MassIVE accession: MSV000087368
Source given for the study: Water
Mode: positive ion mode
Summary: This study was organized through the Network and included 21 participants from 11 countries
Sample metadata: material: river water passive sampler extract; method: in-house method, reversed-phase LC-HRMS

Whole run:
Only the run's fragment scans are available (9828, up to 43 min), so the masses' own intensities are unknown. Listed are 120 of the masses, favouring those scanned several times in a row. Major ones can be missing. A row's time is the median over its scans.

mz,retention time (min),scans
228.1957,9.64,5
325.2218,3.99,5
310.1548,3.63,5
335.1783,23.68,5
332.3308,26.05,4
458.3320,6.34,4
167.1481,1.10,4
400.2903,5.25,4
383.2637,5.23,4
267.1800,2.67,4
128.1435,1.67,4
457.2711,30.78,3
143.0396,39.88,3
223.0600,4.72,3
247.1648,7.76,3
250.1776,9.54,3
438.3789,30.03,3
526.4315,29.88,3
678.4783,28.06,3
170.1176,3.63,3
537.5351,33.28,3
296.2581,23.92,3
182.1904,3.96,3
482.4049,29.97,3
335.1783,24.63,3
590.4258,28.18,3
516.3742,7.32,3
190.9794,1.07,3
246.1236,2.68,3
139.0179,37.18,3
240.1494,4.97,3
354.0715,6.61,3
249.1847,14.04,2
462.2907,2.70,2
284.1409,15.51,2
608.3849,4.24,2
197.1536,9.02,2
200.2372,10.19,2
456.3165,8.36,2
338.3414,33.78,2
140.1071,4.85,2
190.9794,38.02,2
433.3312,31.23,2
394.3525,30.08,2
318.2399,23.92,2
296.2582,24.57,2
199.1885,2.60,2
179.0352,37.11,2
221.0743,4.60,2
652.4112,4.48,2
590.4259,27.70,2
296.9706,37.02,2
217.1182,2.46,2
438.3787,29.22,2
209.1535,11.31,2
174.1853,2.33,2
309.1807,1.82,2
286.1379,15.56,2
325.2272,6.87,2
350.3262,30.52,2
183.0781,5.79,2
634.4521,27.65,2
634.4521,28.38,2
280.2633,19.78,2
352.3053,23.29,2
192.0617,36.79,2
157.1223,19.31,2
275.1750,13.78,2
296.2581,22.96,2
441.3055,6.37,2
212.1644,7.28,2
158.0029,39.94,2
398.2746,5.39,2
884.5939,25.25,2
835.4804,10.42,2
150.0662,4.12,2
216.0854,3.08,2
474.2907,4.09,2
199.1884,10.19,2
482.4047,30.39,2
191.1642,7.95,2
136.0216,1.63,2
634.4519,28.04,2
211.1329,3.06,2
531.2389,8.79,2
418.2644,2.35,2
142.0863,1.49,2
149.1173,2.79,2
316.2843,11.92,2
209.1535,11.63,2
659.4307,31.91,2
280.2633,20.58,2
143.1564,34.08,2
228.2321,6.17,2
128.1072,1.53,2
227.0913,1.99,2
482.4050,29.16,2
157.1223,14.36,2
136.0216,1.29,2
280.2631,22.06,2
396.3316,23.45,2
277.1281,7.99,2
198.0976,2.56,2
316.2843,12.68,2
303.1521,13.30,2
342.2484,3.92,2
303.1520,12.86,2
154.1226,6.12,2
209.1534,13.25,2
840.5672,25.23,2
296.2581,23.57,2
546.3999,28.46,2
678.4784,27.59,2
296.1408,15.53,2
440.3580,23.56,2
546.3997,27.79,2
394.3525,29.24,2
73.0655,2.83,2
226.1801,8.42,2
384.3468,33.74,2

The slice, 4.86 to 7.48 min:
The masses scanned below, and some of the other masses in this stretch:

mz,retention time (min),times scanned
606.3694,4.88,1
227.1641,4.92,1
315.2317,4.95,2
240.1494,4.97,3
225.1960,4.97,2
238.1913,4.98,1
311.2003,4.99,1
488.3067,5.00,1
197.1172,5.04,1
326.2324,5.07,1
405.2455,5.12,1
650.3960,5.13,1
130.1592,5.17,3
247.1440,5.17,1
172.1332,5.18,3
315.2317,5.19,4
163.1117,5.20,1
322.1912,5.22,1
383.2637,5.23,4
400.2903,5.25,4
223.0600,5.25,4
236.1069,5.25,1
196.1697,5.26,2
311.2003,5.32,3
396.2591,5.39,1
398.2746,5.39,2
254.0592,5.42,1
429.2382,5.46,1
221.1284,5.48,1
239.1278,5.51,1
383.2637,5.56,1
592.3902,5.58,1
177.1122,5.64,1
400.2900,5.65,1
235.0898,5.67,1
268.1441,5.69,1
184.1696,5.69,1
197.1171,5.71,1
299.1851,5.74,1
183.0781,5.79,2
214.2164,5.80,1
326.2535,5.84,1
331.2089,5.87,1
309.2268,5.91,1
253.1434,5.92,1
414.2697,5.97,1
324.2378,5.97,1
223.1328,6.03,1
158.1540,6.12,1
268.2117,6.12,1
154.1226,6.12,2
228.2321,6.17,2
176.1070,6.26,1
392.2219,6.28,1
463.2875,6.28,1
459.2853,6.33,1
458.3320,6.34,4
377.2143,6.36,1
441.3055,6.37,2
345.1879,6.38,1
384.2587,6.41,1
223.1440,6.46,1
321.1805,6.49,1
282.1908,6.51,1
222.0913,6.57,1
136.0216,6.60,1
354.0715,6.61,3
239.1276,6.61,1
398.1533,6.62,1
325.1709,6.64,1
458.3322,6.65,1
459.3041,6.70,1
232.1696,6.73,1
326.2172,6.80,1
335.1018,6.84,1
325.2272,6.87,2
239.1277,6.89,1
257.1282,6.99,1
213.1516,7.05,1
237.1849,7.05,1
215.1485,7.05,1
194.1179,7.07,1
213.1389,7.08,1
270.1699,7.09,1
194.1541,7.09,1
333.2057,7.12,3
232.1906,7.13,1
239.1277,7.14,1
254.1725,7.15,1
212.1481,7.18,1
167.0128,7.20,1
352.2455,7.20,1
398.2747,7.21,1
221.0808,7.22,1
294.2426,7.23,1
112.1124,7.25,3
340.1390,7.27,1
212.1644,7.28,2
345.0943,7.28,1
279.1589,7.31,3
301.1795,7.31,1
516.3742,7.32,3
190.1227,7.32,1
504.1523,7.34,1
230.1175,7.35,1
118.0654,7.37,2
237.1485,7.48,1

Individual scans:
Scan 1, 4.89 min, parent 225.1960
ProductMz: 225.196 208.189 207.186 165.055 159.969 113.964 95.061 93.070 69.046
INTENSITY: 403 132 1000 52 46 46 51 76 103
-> Ion C13H25N2O+, likely [M+H]+ of C13H24N2O; structure open. Confidence 0.93.
Possible structures for C13H24N2O [M+H]+ (probability): 1-(1H-imidazol-2-yl)decan-1-ol, CCCCCCCCCC(O)c1ncc[nH]1 (36%); 1-(1H-imidazol-2-yl)decan-2-ol, CCCCCCCCC(O)Cc1ncc[nH]1 (12%); CCCCCCCCCC(O)c1cnc[nH]1 (in silico) (4%); something else (48%)
Annotated peaks: 225.196 C13H25N2O+ (precursor); 207.186 C13H23N2+; 95.061 C5H7N2+; 93.070 C7H9+; 69.046 C3H5N2+

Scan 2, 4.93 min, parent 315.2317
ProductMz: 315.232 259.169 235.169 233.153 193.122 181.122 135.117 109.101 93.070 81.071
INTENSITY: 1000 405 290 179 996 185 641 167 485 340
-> Ion C21H31O2+, likely [M+H]+ of C21H30O2; structure open. Confidence 0.95.
Possible structures for C21H30O2 [M+H]+ (probability): delta9-Tetrahydrocannabinol, CCCCCc1cc(O)c2c(c1)OC(C)(C)C1CCC(C)=CC21 (21%); Cannabidiol, C=C(C)C1CCC(C)=CC1c1c(O)cc(CCCCC)cc1O (19%); Isotetrahydrocannabinol, C=C(C)C1CCC2(C)CC1c1c(O)cc(CCCCC)cc1O2 (4%); C=C(C)C1CCC=C(C)C1c1c(O)cc(CCCCC)cc1O (4%); CC=CC1CCC(C)=CC1c1c(O)cc(CCCCC)cc1O (4%); something else (48%)
Annotated peaks: 315.232 C21H31O2+ (precursor); 259.169 C17H23O2+; 235.169 C15H23O2+; 233.153 C15H21O2+; 193.122 C12H17O2+; 181.122 C11H17O2+; 135.117 C10H15+; 109.101 C8H13+; 93.070 C7H9+; 81.071 C6H9+

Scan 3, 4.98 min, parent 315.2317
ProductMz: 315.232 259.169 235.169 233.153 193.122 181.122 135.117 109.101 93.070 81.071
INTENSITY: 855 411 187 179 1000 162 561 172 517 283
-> Ion C21H31O2+, likely [M+H]+ of C21H30O2; structure open. Confidence 0.95.
Possible structures for C21H30O2 [M+H]+ (probability): delta9-Tetrahydrocannabinol, CCCCCc1cc(O)c2c(c1)OC(C)(C)C1CCC(C)=CC21 (21%); Cannabidiol, C=C(C)C1CCC(C)=CC1c1c(O)cc(CCCCC)cc1O (19%); Isotetrahydrocannabinol, C=C(C)C1CCC2(C)CC1c1c(O)cc(CCCCC)cc1O2 (4%); C=C(C)C1CCC=C(C)C1c1c(O)cc(CCCCC)cc1O (4%); CC=CC1CCC(C)=CC1c1c(O)cc(CCCCC)cc1O (4%); something else (48%)
Annotated peaks: 315.232 C21H31O2+ (precursor); 259.169 C17H23O2+; 235.169 C15H23O2+; 233.153 C15H21O2+; 193.122 C12H17O2+; 181.122 C11H17O2+; 135.117 C10H15+; 109.101 C8H13+; 93.070 C7H9+; 81.071 C6H9+

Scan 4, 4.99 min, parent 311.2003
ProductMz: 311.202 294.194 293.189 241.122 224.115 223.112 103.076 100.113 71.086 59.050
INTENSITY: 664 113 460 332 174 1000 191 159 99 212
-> Cannabinol, CCCCCc1cc(O)c2c(c1)OC(C)(C)c1ccc(C)cc1-2 or a close isomer (C21H26O2, [M+H]+). Confidence 0.95. Class: Benzopyrans.
Possible structures for C21H26O2 [M+H]+ (probability): Cannabinol, CCCCCc1cc(O)c2c(c1)OC(C)(C)c1ccc(C)cc1-2 (35%); Cannabinodiol, C=C(C)c1ccc(C)cc1-c1c(O)cc(CCCCC)cc1O (5%); 6,6,10-trimethyl-3-pentylbenzo[c]chromen-1-ol, CCCCCc1cc(O)c2c(c1)OC(C)(C)c1cccc(C)c1-2 (4%); something else (56%)
Annotated peaks: 311.202 C21H27O2+ (precursor); 293.189 C21H25O+; 241.122 C16H17O2+; 223.112 C16H15O+; 103.076 C5H11O2+; 71.086 C5H11+

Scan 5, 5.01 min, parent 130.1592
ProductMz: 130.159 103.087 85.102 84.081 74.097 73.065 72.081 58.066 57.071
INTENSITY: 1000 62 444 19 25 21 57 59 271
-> Composition C8H20N+; not identified further. Confidence 0.97. Class: Organonitrogen compounds.
Annotated peaks: 130.159 C8H20N+ (precursor); 85.102 C6H13+; 74.097 C4H12N+; 72.081 C4H10N+; 58.066 C3H8N+; 57.071 C4H9+

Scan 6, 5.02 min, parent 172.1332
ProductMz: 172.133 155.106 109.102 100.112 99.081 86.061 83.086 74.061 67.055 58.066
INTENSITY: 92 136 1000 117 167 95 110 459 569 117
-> Composition C9H18NO2+; not identified further. Confidence 1.00.
Annotated peaks: 172.133 C9H18NO2+ (precursor); 155.106 C9H15O2+; 109.102 C8H13+; 99.081 C6H11O+; 83.086 C6H11+; 67.055 C5H7+

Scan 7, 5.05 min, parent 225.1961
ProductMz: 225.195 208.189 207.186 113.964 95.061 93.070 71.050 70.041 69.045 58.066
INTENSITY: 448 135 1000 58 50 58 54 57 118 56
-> Ion C13H25N2O+, likely [M+H]+ of C13H24N2O; structure open. Confidence 0.92.
Possible structures for C13H24N2O [M+H]+ (probability): 1-(1H-imidazol-2-yl)decan-1-ol, CCCCCCCCCC(O)c1ncc[nH]1 (36%); 1-(1H-imidazol-2-yl)decan-2-ol, CCCCCCCCC(O)Cc1ncc[nH]1 (12%); CCCCCCCCCC(O)c1cnc[nH]1 (in silico) (4%); something else (48%)
Annotated peaks: 225.195 C13H25N2O+ (precursor); 207.186 C13H23N2+; 95.061 C5H7N2+; 93.070 C7H9+; 71.050 C4H7O+; 69.045 C3H5N2+; 58.066 C3H8N+

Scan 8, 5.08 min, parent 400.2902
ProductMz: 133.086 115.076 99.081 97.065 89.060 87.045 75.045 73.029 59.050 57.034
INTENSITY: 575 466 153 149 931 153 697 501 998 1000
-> Ion C18H42NO8+, likely [M+NH4]+ of C18H38O8; structure open. Confidence 0.97. Class: Organooxygen compounds.
Annotated peaks: 133.086 C6H13O3+; 115.076 C6H11O2+; 99.081 C6H11O+; 97.065 C6H9O+; 89.060 C4H9O2+; 87.045 C4H7O2+; 75.045 C3H7O2+; 73.029 C3H5O2+; 59.050 C3H7O+; 57.034 C3H5O+

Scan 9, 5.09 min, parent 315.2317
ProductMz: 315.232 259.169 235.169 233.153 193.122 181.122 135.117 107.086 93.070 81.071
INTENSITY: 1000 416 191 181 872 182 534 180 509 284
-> Ion C21H31O2+, likely [M+H]+ of C21H30O2; structure open. Confidence 0.95.
Possible structures for C21H30O2 [M+H]+ (probability): delta9-Tetrahydrocannabinol, CCCCCc1cc(O)c2c(c1)OC(C)(C)C1CCC(C)=CC21 (21%); Cannabidiol, C=C(C)C1CCC(C)=CC1c1c(O)cc(CCCCC)cc1O (19%); Isotetrahydrocannabinol, C=C(C)C1CCC2(C)CC1c1c(O)cc(CCCCC)cc1O2 (4%); C=C(C)C1CCC=C(C)C1c1c(O)cc(CCCCC)cc1O (4%); CC=CC1CCC(C)=CC1c1c(O)cc(CCCCC)cc1O (4%); something else (48%)
Annotated peaks: 315.232 C21H31O2+ (precursor); 259.169 C17H23O2+; 235.169 C15H23O2+; 233.153 C15H21O2+; 193.122 C12H17O2+; 181.122 C11H17O2+; 135.117 C10H15+; 107.086 C8H11+; 93.070 C7H9+; 81.071 C6H9+

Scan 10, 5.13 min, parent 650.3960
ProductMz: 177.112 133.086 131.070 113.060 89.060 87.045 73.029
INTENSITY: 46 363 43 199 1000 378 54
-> Ion C28H60NO15+, likely [M+NH4]+ of C28H56O15; structure open. Confidence 0.90.
Possible structures (probability): COC(=O)CCOCCOCCOCCOCCOCCOCCOCCOCCOCCOCCOCCOCCO as [M+NH4]+ (24%); CC(=O)OCCOCCOCCOCCOCCOCCOCCOCCOCCOCCOCCOCCOCCO as [M+NH4]+ (9%); NOCCOCCOCCOCCOCCOCCOCCOCCOCCOCCOCCOCCOCCOCCO as [M+H]+ (7%); O=CCOCCOCCOCCOCCOCCOCCOCCOCCOCCOCCOCCOCCOCCO as [M+NH4]+ (in silico) (3%); something else (57%)
Annotated peaks: 177.112 C8H17O4+; 133.086 C6H13O3+; 131.070 C6H11O3+; 113.060 C6H9O2+; 89.060 C4H9O2+; 87.045 C4H7O2+; 73.029 C3H5O2+

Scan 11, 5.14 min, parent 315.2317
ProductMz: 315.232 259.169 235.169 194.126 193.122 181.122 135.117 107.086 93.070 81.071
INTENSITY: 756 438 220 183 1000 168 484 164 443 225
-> Ion C21H31O2+, likely [M+H]+ of C21H30O2; structure open. Confidence 0.95.
Possible structures for C21H30O2 [M+H]+ (probability): delta9-Tetrahydrocannabinol, CCCCCc1cc(O)c2c(c1)OC(C)(C)C1CCC(C)=CC21 (21%); Cannabidiol, C=C(C)C1CCC(C)=CC1c1c(O)cc(CCCCC)cc1O (19%); Isotetrahydrocannabinol, C=C(C)C1CCC2(C)CC1c1c(O)cc(CCCCC)cc1O2 (4%); C=C(C)C1CCC=C(C)C1c1c(O)cc(CCCCC)cc1O (4%); CC=CC1CCC(C)=CC1c1c(O)cc(CCCCC)cc1O (4%); something else (48%)
Annotated peaks: 315.232 C21H31O2+ (precursor); 259.169 C17H23O2+; 235.169 C15H23O2+; 193.122 C12H17O2+; 181.122 C11H17O2+; 135.117 C10H15+; 107.086 C8H11+; 93.070 C7H9+; 81.071 C6H9+

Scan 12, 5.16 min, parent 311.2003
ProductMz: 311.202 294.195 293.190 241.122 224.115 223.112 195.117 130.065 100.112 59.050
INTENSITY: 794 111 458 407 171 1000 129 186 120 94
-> Cannabinol, CCCCCc1cc(O)c2c(c1)OC(C)(C)c1ccc(C)cc1-2 or a close isomer (C21H26O2, [M+H]+). Confidence 0.95. Class: Benzopyrans.
Possible structures for C21H26O2 [M+H]+ (probability): Cannabinol, CCCCCc1cc(O)c2c(c1)OC(C)(C)c1ccc(C)cc1-2 (35%); Cannabinodiol, C=C(C)c1ccc(C)cc1-c1c(O)cc(CCCCC)cc1O (5%); 6,6,10-trimethyl-3-pentylbenzo[c]chromen-1-ol, CCCCCc1cc(O)c2c(c1)OC(C)(C)c1cccc(C)c1-2 (4%); something else (56%)
Annotated peaks: 311.202 C21H27O2+ (precursor); 293.190 C21H25O+; 241.122 C16H17O2+; 223.112 C16H15O+; 195.117 C15H15+; 59.050 C3H7O+

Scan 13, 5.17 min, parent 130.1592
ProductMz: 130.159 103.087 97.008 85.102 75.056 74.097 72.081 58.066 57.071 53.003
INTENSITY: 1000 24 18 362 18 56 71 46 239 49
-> Composition C8H20N+; not identified further. Confidence 0.97. Class: Organonitrogen compounds.
Annotated peaks: 130.159 C8H20N+ (precursor); 85.102 C6H13+; 74.097 C4H12N+; 72.081 C4H10N+; 58.066 C3H8N+; 57.071 C4H9+

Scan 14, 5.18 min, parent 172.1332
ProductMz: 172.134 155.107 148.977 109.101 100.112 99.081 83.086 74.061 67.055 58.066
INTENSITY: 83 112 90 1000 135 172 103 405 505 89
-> Composition C9H18NO2+; not identified further. Confidence 1.00.
Annotated peaks: 172.134 C9H18NO2+ (precursor); 155.107 C9H15O2+; 109.101 C8H13+; 99.081 C6H11O+; 83.086 C6H11+; 67.055 C5H7+

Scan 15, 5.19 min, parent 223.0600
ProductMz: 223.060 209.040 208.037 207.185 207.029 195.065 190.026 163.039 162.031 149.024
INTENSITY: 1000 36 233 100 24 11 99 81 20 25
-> Isofraxidin, C11H10O5, [M+H]+, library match (level 2). SMILES COc1cc2ccc(=O)oc2c(OC)c1O The isomer Fraxidin (COc1cc2ccc(=O)oc2c(O)c1OC) fits about as well. Compound class: Coumarins and derivatives.
Annotated peaks: 223.060 C11H11O5+ (precursor); 208.037 C10H8O5+•; 207.029 C10H7O5+; 195.065 C10H11O4+; 190.026 C10H6O4+•; 163.039 C9H7O3+

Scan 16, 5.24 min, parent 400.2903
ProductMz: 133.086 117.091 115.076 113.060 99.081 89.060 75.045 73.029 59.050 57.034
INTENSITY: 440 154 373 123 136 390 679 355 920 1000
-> Ion C18H42NO8+, likely [M+NH4]+ of C18H38O8; structure open. Confidence 0.98. Class: Organooxygen compounds.
Annotated peaks: 133.086 C6H13O3+; 117.091 C6H13O2+; 115.076 C6H11O2+; 113.060 C6H9O2+; 99.081 C6H11O+; 89.060 C4H9O2+; 75.045 C3H7O2+; 73.029 C3H5O2+; 59.050 C3H7O+; 57.034 C3H5O+

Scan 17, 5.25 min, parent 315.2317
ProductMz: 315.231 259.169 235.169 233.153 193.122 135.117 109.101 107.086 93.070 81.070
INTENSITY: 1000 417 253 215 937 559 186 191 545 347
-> Ion C21H31O2+, likely [M+H]+ of C21H30O2; structure open. Confidence 0.95.
Possible structures for C21H30O2 [M+H]+ (probability): delta9-Tetrahydrocannabinol, CCCCCc1cc(O)c2c(c1)OC(C)(C)C1CCC(C)=CC21 (21%); Cannabidiol, C=C(C)C1CCC(C)=CC1c1c(O)cc(CCCCC)cc1O (19%); Isotetrahydrocannabinol, C=C(C)C1CCC2(C)CC1c1c(O)cc(CCCCC)cc1O2 (4%); C=C(C)C1CCC=C(C)C1c1c(O)cc(CCCCC)cc1O (4%); CC=CC1CCC(C)=CC1c1c(O)cc(CCCCC)cc1O (4%); something else (48%)
Annotated peaks: 315.231 C21H31O2+ (precursor); 259.169 C17H23O2+; 235.169 C15H23O2+; 233.153 C15H21O2+; 193.122 C12H17O2+; 135.117 C10H15+; 109.101 C8H13+; 107.086 C8H11+; 93.070 C7H9+; 81.070 C6H9+

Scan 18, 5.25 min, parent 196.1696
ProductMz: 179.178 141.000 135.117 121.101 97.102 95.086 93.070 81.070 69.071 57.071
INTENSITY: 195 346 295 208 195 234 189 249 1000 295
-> Composition C12H22NO+; not identified further. Confidence 0.95.
Annotated peaks: 135.117 C10H15+; 121.101 C9H13+; 97.102 C7H13+; 95.086 C7H11+; 93.070 C7H9+; 81.070 C6H9+; 69.071 C5H9+; 57.071 C4H9+

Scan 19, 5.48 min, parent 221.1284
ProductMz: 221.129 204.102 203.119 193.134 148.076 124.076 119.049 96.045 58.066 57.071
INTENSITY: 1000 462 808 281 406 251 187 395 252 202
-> Ion C12H17N2O2+, likely [M+H]+ of C12H16N2O2; structure open. Confidence 0.82.
Annotated peaks: 221.129 C12H17N2O2+ (precursor); 204.102 C12H14NO2+; 203.119 C12H15N2O+; 193.134 C11H17N2O+; 148.076 C9H10NO+; 124.076 C7H10NO+; 119.049 C8H7O+; 96.045 C5H6NO+; 58.066 C3H8N+; 57.071 C4H9+

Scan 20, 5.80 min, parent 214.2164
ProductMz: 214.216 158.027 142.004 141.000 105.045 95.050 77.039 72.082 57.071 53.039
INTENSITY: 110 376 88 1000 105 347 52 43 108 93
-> Best ion formula, uncertain: C13H28NO+. This spectrum alone may not be enough to confirm it. Some main peaks are unassigned, so the spectrum may be mixed.

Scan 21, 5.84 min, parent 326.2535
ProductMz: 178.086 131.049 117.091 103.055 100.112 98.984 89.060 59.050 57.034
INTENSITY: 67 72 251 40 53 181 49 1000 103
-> Tentatively PPG (5), CC(O)COC(C)COC(C)COC(C)COC(C)CO (C15H32O6, [M+NH4]+). Confidence 0.57. Class: Organooxygen compounds.
Possible structures for C15H32O6 [M+NH4]+ (probability): PPG (5), CC(O)COC(C)COC(C)COC(C)COC(C)CO (57%); OCCCOCCCOCCCOCCCOCCCO (19%); something else (24%)
Annotated peaks: 117.091 C6H13O2+; 103.055 C8H7+; 89.060 C4H9O2+; 59.050 C3H7O+; 57.034 C3H5O+

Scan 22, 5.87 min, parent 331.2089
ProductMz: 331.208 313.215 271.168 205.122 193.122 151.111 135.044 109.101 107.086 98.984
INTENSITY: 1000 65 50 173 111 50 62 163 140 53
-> Appears at about the same time as scan 21, and the two masses fit one molecule, C15H32O6, as [M+NH4]+ there and [M+Na]+ here. Without that clue: By mass alone: 109.101 C8H13+, 107.086 C8H11+.

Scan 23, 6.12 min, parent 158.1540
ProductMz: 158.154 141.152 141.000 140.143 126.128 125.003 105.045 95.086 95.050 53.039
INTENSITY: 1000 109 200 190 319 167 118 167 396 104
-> Best ion formula, uncertain: C9H20NO+. Confidence 0.59.
Annotated peaks: 158.154 C9H20NO+ (precursor); 140.143 C9H18N+; 126.128 C8H16N+; 95.086 C7H11+; 53.039 C4H5+

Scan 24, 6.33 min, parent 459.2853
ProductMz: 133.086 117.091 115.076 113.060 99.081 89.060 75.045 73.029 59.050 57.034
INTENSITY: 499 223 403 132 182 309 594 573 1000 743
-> By mass alone: 133.086 C6H13O3+, 117.091 C6H13O2+, 115.076 C6H11O2+, 113.060 C6H9O2+, 99.081 C6H11O+.

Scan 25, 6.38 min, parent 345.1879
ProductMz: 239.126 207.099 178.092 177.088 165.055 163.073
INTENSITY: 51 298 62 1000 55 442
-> Unknown.

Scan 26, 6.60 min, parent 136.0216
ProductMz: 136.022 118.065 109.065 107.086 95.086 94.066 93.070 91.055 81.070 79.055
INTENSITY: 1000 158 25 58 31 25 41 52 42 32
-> Best ion formula, uncertain: C7H6NS+. This spectrum alone may not be enough to confirm it.

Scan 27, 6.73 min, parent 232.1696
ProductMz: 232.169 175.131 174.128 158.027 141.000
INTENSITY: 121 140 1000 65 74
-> Ion C15H22NO+, likely [M+H]+ of C15H21NO; structure open. Confidence 0.81.
Annotated peaks: 232.169 C15H22NO+ (precursor); 174.128 C12H16N+

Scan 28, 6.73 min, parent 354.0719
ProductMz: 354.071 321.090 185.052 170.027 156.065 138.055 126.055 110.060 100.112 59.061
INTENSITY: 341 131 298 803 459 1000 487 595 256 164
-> Tentatively 4'-O-Demethyl pantoprazole sulfide, COc1c(CSc2nc3ccc(OC(F)F)cc3[nH]2)[nH]ccc1=O (C15H13F2N3O3S, [M+H]+). Confidence 0.67. Class: Benzimidazoles.
Possible structures for C15H13F2N3O3S [M+H]+ (probability): 4'-O-Demethyl pantoprazole sulfide, COc1c(CSc2nc3ccc(OC(F)F)cc3[nH]2)[nH]ccc1=O (67%); something else (33%)
Annotated peaks: 354.071 C15H14F2N3O3S+ (precursor); 170.027 C7H8NO2S+; 138.055 C7H8NO2+; 126.055 C6H8NO2+; 59.061 C2H7N2+

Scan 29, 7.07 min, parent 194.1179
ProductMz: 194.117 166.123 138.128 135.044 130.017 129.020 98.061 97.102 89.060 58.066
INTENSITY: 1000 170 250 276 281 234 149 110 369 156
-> Best ion formula, uncertain: C11H16NO2+. This scan alone may not settle the call. Confidence 0.61.
Annotated peaks: 194.117 C11H16NO2+ (precursor); 166.123 C10H16NO+; 138.128 C9H16N+; 135.044 C8H7O2+; 98.061 C5H8NO+; 97.102 C7H13+; 58.066 C3H8N+

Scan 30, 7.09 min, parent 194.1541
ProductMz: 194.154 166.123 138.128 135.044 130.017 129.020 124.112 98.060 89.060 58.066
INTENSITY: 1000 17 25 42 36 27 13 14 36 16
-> Best ion formula, uncertain: C12H20NO+. This spectrum alone may not be enough to confirm it.

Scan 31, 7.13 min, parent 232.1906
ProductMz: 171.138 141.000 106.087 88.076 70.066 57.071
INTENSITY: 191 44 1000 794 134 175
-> Likely N,N-bis(2-hydroxyethyl)octanamide, CCCCCCCC(=O)N(CCO)CCO (C12H25NO3, [M+H]+). Confidence 0.76. Class: Fatty Acyls.
Possible structures for C12H25NO3 [M+H]+ (probability): N,N-bis(2-hydroxyethyl)octanamide, CCCCCCCC(=O)N(CCO)CCO (76%); something else (24%)
Annotated peaks: 171.138 C10H19O2+; 106.087 C4H12NO2+ (*N(CCO)CCO); 88.076 C4H10NO+; 70.066 C4H8N+; 57.071 C4H9+ (*CCCC)

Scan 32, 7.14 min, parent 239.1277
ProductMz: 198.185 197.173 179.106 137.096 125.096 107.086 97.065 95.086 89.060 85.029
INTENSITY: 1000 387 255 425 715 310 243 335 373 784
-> Ion C13H19O4+, likely [M+H]+ of C13H18O4; structure open. Confidence 0.98.
Annotated peaks: 179.106 C11H15O2+; 137.096 C9H13O+; 125.096 C8H13O+; 107.086 C8H11+; 97.065 C6H9O+; 95.086 C7H11+; 89.060 C4H9O2+; 85.029 C4H5O2+

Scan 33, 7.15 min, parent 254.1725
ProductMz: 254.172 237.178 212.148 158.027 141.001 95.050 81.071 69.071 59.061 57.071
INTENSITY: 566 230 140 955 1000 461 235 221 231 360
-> Elutes with scan 31, and together they fit one molecule, C12H25NO3, as [M+H]+ there and [M+Na]+ here. The ion is then C12H25NNaO3+.

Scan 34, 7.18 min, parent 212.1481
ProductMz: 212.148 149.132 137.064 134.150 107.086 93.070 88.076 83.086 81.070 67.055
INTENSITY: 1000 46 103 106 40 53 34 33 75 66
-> By mass alone: 149.132 C11H17+.

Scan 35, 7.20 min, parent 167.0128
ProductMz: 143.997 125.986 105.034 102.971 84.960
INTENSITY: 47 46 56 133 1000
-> Likely inorganic or metal-containing ion. Confidence 0.80.

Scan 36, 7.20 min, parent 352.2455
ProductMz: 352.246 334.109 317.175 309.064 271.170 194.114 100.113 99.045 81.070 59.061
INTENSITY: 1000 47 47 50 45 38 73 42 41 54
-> No annotation.

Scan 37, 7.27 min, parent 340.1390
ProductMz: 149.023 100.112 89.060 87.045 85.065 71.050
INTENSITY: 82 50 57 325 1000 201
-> Ion C16H22NO7+, likely [M+NH4]+ of C16H18O7; structure open. Confidence 0.87.
Annotated peaks: 149.023 C8H5O3+; 89.060 C4H9O2+; 87.045 C4H7O2+; 85.065 C5H9O+; 71.050 C4H7O+

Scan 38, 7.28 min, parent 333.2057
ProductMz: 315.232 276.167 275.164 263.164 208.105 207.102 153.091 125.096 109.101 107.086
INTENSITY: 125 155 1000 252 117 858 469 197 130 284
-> [M+H]+ of C20H28O4; a weak lead is Cannabichromanon, CCCCCc1cc(O)c2c(c1)OC(C)(C)C(CCC(C)=O)C2=O or something close to it. Confidence 0.52. Class: Benzopyrans.
Possible structures for C20H28O4 [M+H]+ (probability): Cannabichromanon, CCCCCc1cc(O)c2c(c1)OC(C)(C)C(CCC(C)=O)C2=O (47%); something else (53%)
Annotated peaks: 275.164 C17H23O3+; 263.164 C16H23O3+; 207.102 C12H15O3+; 153.091 C9H13O2+; 125.096 C8H13O+; 109.101 C8H13+; 107.086 C8H11+

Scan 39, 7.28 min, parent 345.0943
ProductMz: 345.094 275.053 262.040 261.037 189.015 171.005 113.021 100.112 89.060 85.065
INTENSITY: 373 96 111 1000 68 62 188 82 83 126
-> Comes out with scan 37, and the two masses fit one molecule, C16H18O7, as [M+NH4]+ there and [M+Na]+ here. The ion is then C16H18NaO7+.
Annotated peaks: 345.094 C16H18NaO7+ (precursor); 275.053 C12H12NaO6+; 261.037 C11H10NaO6+; 189.015 C8H6NaO4+; 113.021 C3H6NaO3+; 89.060 C4H9O2+; 85.065 C5H9O+

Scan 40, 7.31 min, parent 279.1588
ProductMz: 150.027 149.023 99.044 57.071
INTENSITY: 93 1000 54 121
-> Ion C16H23O4+, likely [M+H]+ of C16H22O4; structure open. Confidence 0.96. Class: Benzene and substituted derivatives.
Annotated peaks: 149.023 C8H5O3+; 99.044 C5H7O2+; 57.071 C4H9+

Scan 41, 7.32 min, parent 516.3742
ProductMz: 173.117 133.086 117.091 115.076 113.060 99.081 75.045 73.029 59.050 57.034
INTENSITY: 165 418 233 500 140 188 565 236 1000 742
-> Ion C24H54NO10+, likely [M+NH4]+ of C24H50O10; structure open. Confidence 0.86.
Annotated peaks: 173.117 C9H17O3+; 133.086 C6H13O3+; 117.091 C6H13O2+; 115.076 C6H11O2+; 113.060 C6H9O2+; 99.081 C6H11O+; 75.045 C3H7O2+; 73.029 C3H5O2+; 59.050 C3H7O+; 57.034 C3H5O+

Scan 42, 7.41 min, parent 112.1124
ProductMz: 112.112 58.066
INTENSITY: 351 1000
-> Best ion formula, uncertain: C7H14N+. This spectrum alone may not be enough to confirm it. Confidence 0.61.
Possible structures for C7H14N [M]+ (probability): 1,1-dimethyl-3,6-dihydro-2H-pyridin-1-ium, C[N+]1(C)CC=CCC1 (22%); something else (78%)
Annotated peaks: 112.112 C7H14N+ (precursor); 58.066 C3H8N+

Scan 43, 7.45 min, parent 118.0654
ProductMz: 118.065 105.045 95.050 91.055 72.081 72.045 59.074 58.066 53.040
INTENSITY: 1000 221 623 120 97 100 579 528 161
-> Best ion formula, uncertain: C8H8N+. This spectrum alone may not be enough to confirm it.

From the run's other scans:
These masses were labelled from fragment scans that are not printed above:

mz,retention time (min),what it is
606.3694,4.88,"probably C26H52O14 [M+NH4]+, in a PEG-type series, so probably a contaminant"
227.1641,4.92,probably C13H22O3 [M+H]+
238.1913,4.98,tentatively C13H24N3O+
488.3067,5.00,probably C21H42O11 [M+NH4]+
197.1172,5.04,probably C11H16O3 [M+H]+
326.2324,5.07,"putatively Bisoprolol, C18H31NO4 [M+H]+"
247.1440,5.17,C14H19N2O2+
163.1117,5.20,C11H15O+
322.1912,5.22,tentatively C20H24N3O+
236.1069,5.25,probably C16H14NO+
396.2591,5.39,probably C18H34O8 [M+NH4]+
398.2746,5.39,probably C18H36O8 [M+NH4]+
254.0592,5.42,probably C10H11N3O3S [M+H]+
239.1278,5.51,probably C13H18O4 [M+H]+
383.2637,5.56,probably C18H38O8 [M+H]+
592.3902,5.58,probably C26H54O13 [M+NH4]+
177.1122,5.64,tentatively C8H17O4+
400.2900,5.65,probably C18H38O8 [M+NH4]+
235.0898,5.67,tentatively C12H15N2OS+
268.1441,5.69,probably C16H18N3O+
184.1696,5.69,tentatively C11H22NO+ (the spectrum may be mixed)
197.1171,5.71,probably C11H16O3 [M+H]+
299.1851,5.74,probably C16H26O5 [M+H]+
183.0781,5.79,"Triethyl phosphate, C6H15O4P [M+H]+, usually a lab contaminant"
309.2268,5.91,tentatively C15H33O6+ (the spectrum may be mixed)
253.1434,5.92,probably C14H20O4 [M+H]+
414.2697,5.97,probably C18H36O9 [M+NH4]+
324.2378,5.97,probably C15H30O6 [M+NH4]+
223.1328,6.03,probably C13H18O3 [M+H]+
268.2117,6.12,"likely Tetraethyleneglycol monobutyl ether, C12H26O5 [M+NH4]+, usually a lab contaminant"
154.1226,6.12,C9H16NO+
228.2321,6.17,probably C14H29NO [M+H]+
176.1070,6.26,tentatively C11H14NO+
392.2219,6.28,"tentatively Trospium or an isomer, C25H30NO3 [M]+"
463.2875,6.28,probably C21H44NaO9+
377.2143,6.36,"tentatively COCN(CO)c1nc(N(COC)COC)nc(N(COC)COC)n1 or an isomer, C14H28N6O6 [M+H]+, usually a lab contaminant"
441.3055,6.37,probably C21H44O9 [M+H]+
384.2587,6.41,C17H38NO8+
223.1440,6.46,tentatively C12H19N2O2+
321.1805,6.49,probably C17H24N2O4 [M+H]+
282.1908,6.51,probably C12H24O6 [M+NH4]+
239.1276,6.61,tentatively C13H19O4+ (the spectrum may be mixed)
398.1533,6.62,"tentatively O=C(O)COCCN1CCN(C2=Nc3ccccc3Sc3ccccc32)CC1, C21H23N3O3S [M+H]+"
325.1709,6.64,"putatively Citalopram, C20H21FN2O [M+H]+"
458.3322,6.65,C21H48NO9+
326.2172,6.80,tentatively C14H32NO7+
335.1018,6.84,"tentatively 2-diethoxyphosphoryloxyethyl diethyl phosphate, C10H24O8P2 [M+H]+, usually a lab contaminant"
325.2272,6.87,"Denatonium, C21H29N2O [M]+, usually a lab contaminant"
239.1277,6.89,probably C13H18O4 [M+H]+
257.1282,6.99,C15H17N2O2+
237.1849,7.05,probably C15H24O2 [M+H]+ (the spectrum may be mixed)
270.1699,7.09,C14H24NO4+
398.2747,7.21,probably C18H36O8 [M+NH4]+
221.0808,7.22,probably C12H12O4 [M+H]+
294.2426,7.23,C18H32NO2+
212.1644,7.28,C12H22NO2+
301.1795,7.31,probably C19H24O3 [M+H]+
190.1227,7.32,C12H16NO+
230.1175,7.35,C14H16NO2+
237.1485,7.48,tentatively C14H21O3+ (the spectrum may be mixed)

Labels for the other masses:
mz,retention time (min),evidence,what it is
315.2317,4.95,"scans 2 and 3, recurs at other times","probably C21H30O2 [M+H]+ (perhaps background, or a peak's tail)"
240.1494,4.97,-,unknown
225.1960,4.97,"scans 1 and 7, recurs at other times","probably C13H24N2O [M+H]+ (perhaps background, or a peak's tail)"
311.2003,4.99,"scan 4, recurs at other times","Cannabinol or an isomer, C21H26O2 [M+H]+ (perhaps background, or a peak's tail)"
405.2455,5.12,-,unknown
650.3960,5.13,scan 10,"probably C28H56O15 [M+NH4]+, in a PEG-type series, so probably a contaminant"
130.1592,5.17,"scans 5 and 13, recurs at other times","C8H20N+ (perhaps background, or a peak's tail)"
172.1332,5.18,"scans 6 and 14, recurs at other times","C9H18NO2+ (perhaps background, or a peak's tail)"
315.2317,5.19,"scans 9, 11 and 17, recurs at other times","probably C21H30O2 [M+H]+ (perhaps background, or a peak's tail)"
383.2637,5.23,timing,probably [M+H]+ of the molecule that gives 400.2903 (C18H38O8)
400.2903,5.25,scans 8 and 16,probably C18H38O8 [M+NH4]+
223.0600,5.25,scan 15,"putatively Isofraxidin or an isomer, C11H10O5 [M+H]+"
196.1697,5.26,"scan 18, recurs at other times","C12H22NO+ (perhaps background, or a peak's tail)"
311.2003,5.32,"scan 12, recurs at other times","Cannabinol or an isomer, C21H26O2 [M+H]+ (perhaps background, or a peak's tail)"
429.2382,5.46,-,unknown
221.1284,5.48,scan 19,probably C12H16N2O2 [M+H]+
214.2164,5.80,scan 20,tentatively C13H28NO+ (the spectrum may be mixed)
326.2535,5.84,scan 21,"tentatively PPG (5), C15H32O6 [M+NH4]+, usually a lab contaminant"
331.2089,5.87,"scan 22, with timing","probably [M+Na]+ of the molecule that gives 326.2535 (tentatively PPG (5)), usually a lab contaminant"
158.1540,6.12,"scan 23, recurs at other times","tentatively C9H20NO+ (perhaps background, or a peak's tail)"
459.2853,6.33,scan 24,unknown
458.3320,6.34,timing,probably [M+NH4]+ of the molecule that gives 441.3055 (C21H44O9)
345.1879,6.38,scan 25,unknown
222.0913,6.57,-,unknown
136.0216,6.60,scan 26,tentatively C7H6NS+
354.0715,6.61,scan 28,"tentatively 4'-O-Demethyl pantoprazole sulfide, C15H13F2N3O3S [M+H]+"
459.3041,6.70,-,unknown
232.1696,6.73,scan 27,probably C15H21NO [M+H]+
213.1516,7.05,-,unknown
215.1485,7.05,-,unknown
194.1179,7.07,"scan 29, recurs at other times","tentatively C11H16NO2+ (perhaps background, or a peak's tail)"
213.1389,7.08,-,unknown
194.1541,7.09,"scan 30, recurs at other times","tentatively C12H20NO+ (perhaps background, or a peak's tail)"
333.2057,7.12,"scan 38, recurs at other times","tentatively Cannabichromanon or an isomer, C20H28O4 [M+H]+ (perhaps background, or a peak's tail)"
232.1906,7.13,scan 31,"likely N,N-bis(2-hydroxyethyl)octanamide, C12H25NO3 [M+H]+, usually a lab contaminant"
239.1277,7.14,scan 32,probably C13H18O4 [M+H]+
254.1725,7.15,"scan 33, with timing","probably [M+Na]+ of the molecule that gives 232.1906 (likely N,N-bis(2-hydroxyethyl)octanamide), usually a lab contaminant"
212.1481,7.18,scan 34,unknown
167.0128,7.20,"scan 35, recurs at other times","probably an inorganic or metal-containing ion (perhaps background, or a peak's tail)"
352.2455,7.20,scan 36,unknown
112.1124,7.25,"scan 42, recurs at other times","tentatively C7H14N+ (perhaps background, or a peak's tail)"
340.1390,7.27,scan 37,probably C16H18O7 [M+NH4]+
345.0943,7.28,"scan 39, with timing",probably [M+Na]+ of the molecule that gives 340.1390 (C16H18O7)
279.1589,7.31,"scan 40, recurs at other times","probably C16H22O4 [M+H]+ (perhaps background, or a peak's tail)"
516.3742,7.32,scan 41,probably C24H50O10 [M+NH4]+
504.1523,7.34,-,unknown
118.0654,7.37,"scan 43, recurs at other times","tentatively C8H8N+ (perhaps background, or a peak's tail)"

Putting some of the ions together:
- At 5.25 min, 2 masses probably come from one molecule, C18H38O8: 400.2903 [M+NH4]+ and 383.2637 [M+H]+.
- At 5.84 min, 2 masses probably come from one molecule, tentatively PPG (5) (C15H32O6), usually a lab contaminant: 326.2535 [M+NH4]+ and 331.2089 [M+Na]+.
- At 6.37 min, 2 masses probably come from one molecule, C21H44O9: 441.3055 [M+H]+ and 458.3320 [M+NH4]+.
- At 7.13 min, 2 masses probably come from one molecule, likely N,N-bis(2-hydroxyethyl)octanamide (C12H25NO3), usually a lab contaminant: 232.1906 [M+H]+ and 254.1725 [M+Na]+.
- At 7.27 min, 2 masses probably come from one molecule, C16H18O7: 340.1390 [M+NH4]+ and 345.0943 [M+Na]+.